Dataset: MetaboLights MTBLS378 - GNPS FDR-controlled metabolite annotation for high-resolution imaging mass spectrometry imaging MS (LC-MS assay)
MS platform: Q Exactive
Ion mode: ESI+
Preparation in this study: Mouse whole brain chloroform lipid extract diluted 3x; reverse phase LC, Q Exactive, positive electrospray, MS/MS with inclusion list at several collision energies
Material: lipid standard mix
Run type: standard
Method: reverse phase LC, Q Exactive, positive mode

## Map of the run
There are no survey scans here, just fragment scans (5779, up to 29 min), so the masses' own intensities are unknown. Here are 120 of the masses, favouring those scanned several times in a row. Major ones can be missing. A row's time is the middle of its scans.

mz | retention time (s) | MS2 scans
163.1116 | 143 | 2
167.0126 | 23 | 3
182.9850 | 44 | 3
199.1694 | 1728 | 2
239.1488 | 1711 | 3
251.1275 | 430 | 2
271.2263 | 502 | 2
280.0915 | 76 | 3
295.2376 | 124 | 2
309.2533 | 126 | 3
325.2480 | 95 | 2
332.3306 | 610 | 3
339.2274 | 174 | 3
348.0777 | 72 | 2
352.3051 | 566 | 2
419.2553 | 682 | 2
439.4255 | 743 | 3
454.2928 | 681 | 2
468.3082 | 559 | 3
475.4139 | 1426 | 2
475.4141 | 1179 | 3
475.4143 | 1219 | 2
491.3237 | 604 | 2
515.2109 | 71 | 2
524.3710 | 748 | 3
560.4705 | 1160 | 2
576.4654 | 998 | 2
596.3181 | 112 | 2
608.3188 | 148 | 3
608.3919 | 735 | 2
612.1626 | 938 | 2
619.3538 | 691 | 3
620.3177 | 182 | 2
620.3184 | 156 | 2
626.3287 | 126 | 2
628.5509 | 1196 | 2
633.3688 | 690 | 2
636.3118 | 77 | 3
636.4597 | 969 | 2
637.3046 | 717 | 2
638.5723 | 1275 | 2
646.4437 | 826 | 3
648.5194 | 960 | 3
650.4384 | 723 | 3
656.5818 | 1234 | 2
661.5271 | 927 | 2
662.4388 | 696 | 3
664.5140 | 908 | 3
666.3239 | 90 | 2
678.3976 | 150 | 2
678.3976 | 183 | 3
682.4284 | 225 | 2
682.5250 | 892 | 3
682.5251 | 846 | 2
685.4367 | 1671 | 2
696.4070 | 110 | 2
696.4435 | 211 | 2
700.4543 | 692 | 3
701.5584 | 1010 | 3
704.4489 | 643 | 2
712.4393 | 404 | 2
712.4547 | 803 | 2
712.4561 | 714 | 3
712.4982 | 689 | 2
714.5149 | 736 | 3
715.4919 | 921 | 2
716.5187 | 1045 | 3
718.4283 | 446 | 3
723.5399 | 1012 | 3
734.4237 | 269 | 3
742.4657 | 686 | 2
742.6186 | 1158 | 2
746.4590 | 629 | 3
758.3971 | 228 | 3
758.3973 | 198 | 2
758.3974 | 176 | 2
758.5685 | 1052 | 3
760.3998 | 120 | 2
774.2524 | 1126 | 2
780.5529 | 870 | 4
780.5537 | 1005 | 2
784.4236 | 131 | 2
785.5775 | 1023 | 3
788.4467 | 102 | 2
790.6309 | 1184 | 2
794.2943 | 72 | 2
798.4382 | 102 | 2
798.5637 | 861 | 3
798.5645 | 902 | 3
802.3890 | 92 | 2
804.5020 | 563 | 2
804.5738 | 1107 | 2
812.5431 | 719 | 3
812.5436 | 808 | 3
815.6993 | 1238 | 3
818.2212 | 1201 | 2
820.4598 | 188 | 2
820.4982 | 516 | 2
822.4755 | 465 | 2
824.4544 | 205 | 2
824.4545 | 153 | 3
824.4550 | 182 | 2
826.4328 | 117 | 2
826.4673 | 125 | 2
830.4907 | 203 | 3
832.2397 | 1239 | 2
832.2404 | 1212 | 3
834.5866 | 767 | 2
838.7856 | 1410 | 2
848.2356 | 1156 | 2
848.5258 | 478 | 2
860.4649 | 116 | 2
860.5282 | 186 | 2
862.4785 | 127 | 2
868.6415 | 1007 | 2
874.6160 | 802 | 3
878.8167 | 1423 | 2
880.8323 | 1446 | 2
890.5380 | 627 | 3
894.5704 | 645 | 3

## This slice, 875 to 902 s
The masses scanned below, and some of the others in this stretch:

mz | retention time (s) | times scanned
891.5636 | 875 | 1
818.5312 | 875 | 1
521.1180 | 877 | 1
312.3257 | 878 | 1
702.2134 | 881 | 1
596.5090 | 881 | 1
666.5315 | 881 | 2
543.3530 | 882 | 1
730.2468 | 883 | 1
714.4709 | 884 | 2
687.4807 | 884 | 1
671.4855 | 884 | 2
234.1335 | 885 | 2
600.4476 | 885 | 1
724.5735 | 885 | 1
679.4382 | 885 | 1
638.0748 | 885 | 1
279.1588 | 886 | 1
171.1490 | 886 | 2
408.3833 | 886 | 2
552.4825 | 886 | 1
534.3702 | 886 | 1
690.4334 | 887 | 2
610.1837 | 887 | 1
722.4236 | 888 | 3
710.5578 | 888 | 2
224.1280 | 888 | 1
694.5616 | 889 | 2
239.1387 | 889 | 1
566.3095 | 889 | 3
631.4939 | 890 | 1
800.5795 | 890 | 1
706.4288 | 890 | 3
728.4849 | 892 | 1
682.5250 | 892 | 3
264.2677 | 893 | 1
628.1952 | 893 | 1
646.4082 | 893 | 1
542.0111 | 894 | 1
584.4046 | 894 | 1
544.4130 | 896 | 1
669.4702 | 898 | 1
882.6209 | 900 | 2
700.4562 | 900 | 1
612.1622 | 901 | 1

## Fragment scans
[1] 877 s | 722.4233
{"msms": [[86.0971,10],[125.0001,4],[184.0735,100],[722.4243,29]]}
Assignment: Fragments with one fitting formula: 86.0971 C5H12N+. Ranked ion formulas (unconfirmed): C35H65NO12P+, score 0.76. If right, neutral C35H64NO12P, [M+H]+. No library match.

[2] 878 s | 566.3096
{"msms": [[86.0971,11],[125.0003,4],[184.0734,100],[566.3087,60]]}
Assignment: Fragments with one fitting formula: 86.0971 C5H12N+. Ranked ion formulas (unconfirmed): C26H49NO10P+, score 0.11. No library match.

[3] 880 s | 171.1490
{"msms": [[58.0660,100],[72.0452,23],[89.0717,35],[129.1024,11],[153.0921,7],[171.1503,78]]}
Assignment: Composition C9H19N2O+; not identified further.
Fragment ions:
  m/z 58.0660 C3H8N+
  m/z 72.0452 C3H6NO+ loss of C6H13N
  m/z 89.0717 C3H9N2O+ loss of C6H10
  m/z 129.1024 C6H13N2O+ loss of C3H6
  m/z 171.1503 C9H19N2O+ (precursor)

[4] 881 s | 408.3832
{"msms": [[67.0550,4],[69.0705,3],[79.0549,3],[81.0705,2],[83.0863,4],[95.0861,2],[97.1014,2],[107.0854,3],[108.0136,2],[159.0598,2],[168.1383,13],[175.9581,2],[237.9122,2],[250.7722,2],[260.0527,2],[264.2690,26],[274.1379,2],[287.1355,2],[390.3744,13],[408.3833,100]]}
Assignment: Composition C26H50NO2+; not identified further. This scan alone may not settle the call.
Fragment ions:
  m/z 67.0550 C5H7+
  m/z 69.0705 C5H9+
  m/z 79.0549 C6H7+
  m/z 81.0705 C6H9+
  m/z 83.0863 C6H11+
  m/z 95.0861 C7H11+
  m/z 97.1014 C7H13+
  m/z 107.0854 C8H11+
  m/z 168.1383 C10H18NO+
  m/z 264.2690 C18H34N+
  m/z 390.3744 C26H48NO+ loss of H2O
  m/z 408.3833 C26H50NO2+ (precursor)

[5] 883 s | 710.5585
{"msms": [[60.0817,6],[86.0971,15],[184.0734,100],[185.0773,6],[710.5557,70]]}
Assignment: Fragments with one fitting formula: 86.0971 C5H12N+, 60.0817 C3H10N+. No formula scored well. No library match.

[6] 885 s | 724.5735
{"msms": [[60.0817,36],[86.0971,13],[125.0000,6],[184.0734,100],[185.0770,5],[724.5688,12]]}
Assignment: Fragments with one fitting formula: 86.0971 C5H12N+, 60.0817 C3H10N+. No formula scored well. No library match.

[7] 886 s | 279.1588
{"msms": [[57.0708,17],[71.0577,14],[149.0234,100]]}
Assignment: Likely formula C16H22O4 ([M+H]+, ion C16H23O4+).
Fragment ions:
  m/z 57.0708 C4H9+
  m/z 149.0234 C8H5O3+

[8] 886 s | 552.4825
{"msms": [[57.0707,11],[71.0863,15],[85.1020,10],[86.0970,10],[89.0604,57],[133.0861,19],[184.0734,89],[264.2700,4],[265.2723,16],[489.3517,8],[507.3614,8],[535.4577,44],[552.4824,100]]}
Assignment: Neutral losses: NH3 to 535.4577. Fragments with one fitting formula: 89.0604 C4H9O2+, 86.0970 C5H12N+, 85.1020 C6H13+, 71.0863 C5H11+, 57.0707 C4H9+. Often a marker: 89.0604 (polyethylene glycol unit); isomers are possible. No formula scored well. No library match.

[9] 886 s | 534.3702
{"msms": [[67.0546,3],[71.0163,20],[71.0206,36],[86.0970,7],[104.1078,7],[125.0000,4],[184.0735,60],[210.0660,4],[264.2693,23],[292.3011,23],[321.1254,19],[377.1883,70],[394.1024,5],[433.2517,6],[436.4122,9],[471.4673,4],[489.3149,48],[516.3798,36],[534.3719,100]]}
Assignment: Neutral losses: C2H7N to 489.3149. Fragments with one fitting formula: 104.1078 C5H14NO+, 86.0970 C5H12N+. No formula scored well. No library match.

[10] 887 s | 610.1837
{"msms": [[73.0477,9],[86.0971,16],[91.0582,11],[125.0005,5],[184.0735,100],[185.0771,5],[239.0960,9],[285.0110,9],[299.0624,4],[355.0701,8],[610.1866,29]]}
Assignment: Likely siloxane background ion. This scan alone may not settle the call.

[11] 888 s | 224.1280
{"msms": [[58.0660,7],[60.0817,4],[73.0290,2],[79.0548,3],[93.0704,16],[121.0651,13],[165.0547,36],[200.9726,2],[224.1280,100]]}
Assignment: Composition C12H18NO3+; not identified further.
Fragment ions:
  m/z 58.0660 C3H8N+
  m/z 60.0817 C3H10N+
  m/z 73.0290 C3H5O2+
  m/z 79.0548 C6H7+
  m/z 93.0704 C7H9+
  m/z 121.0651 C8H9O+
  m/z 165.0547 C9H9O3+ loss of C3H9N
  m/z 224.1280 C12H18NO3+ (precursor)

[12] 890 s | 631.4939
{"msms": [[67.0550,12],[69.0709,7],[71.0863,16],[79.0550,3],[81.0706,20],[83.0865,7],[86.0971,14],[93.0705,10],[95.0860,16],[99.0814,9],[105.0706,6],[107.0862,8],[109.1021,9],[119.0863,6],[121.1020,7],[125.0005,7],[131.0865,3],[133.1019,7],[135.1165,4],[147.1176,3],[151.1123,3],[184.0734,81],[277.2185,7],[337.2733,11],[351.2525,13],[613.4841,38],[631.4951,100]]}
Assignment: Fragments with one fitting formula: 133.1019 C10H13+, 121.1020 C9H13+, 119.0863 C9H11+, 109.1021 C8H13+, 107.0862 C8H11+, 105.0706 C8H9+, 99.0814 C6H11O+, 95.0860 C7H11+, 93.0705 C7H9+, 86.0971 C5H12N+, 83.0865 C6H11+, 81.0706 C6H9+, 71.0863 C5H11+, 67.0550 C5H7+. No formula scored well. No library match.

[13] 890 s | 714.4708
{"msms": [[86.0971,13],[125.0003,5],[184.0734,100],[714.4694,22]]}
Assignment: Composition C38H69NO9P+; not identified further.
Fragment ions:
  m/z 86.0971 C5H12N+
  m/z 714.4694 C38H69NO9P+ (precursor)

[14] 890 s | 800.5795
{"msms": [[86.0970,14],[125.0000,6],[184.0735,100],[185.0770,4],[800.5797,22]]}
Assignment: Tentative composition C44H83NO9P+.
Fragment ions:
  m/z 86.0970 C5H12N+
  m/z 800.5797 C44H83NO9P+ (precursor)

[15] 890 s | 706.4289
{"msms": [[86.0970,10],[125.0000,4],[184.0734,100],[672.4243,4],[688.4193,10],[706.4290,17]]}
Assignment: Tentative composition C35H65NO11P+.
Fragment ions:
  m/z 86.0970 C5H12N+
  m/z 688.4193 C35H63NO10P+ loss of H2O
  m/z 706.4290 C35H65NO11P+ (precursor)

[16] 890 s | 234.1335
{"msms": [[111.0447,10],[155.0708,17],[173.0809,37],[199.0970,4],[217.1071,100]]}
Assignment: Composition C10H20NO5+; not identified further.
Fragment ions:
  m/z 111.0447 C6H7O2+
  m/z 155.0708 C8H11O3+
  m/z 173.0809 C8H13O4+ loss of C2H7NO
  m/z 199.0970 C10H15O4+ loss of H2O + NH3
  m/z 217.1071 C10H17O5+ loss of NH3

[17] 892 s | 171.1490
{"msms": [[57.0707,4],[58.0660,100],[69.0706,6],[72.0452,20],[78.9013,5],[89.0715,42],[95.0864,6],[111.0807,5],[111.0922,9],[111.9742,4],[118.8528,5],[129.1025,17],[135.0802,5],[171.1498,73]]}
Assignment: Composition C9H19N2O+; not identified further.
Fragment ions:
  m/z 57.0707 C4H9+
  m/z 58.0660 C3H8N+
  m/z 69.0706 C5H9+
  m/z 72.0452 C3H6NO+ loss of C6H13N
  m/z 89.0715 C3H9N2O+ loss of C6H10
  m/z 95.0864 C7H11+ loss of C2H8N2O
  m/z 111.0807 C7H11O+ loss of C2H8N2
  m/z 111.0922 C6H11N2+ loss of C3H8O
  m/z 129.1025 C6H13N2O+ loss of C3H6
  m/z 171.1498 C9H19N2O+ (precursor)

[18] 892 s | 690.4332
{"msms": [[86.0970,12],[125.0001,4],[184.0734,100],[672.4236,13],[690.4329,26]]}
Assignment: Ion C35H65NO10P+; neutral C35H64NO10P, RDBE 5; structure open.
Fragment ions:
  m/z 86.0970 C5H12N+
  m/z 672.4236 C35H63NO9P+ loss of H2O
  m/z 690.4329 C35H65NO10P+ (precursor)

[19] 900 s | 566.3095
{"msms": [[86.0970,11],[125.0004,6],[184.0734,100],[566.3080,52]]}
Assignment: Fragments with one fitting formula: 86.0970 C5H12N+. Ranked ion formulas (unconfirmed): C26H49NO10P+, score 0.17. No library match.

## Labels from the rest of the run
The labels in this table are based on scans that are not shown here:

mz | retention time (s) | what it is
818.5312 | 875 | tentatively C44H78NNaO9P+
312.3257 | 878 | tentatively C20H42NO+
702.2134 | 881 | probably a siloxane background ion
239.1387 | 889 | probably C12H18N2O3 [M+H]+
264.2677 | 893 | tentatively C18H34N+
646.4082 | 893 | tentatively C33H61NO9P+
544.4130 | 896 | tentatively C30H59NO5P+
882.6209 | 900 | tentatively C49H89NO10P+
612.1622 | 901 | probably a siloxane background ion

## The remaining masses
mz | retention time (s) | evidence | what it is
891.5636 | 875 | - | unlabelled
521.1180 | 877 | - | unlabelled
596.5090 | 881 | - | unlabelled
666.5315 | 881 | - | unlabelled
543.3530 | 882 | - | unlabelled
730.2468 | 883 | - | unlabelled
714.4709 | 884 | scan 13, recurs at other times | C38H69NO9P+ (perhaps background, or a peak's tail)
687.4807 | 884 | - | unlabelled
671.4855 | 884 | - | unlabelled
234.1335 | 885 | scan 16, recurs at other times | C10H20NO5+ (perhaps background, or a peak's tail)
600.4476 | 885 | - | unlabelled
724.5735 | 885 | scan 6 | unlabelled
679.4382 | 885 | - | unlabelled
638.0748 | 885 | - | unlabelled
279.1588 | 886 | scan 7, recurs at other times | probably C16H22O4 [M+H]+ (perhaps background, or a peak's tail)
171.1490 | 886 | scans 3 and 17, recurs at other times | C9H19N2O+ (perhaps background, or a peak's tail)
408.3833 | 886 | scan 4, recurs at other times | probably C26H50NO2+ (perhaps background, or a peak's tail)
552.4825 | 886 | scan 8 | unlabelled
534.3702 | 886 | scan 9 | unlabelled
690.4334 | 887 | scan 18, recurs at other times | C35H65NO10P+ (perhaps background, or a peak's tail)
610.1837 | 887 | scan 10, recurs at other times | probably a siloxane background ion (perhaps background, or a peak's tail)
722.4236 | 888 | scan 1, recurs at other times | unlabelled (perhaps background, or a peak's tail)
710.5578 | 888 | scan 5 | unlabelled
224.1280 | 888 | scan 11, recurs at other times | C12H18NO3+ (perhaps background, or a peak's tail)
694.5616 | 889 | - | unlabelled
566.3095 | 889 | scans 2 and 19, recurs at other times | unlabelled (perhaps background, or a peak's tail)
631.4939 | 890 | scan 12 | unlabelled
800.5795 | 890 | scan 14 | tentatively C44H83NO9P+
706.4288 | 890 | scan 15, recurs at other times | tentatively C35H65NO11P+ (perhaps background, or a peak's tail)
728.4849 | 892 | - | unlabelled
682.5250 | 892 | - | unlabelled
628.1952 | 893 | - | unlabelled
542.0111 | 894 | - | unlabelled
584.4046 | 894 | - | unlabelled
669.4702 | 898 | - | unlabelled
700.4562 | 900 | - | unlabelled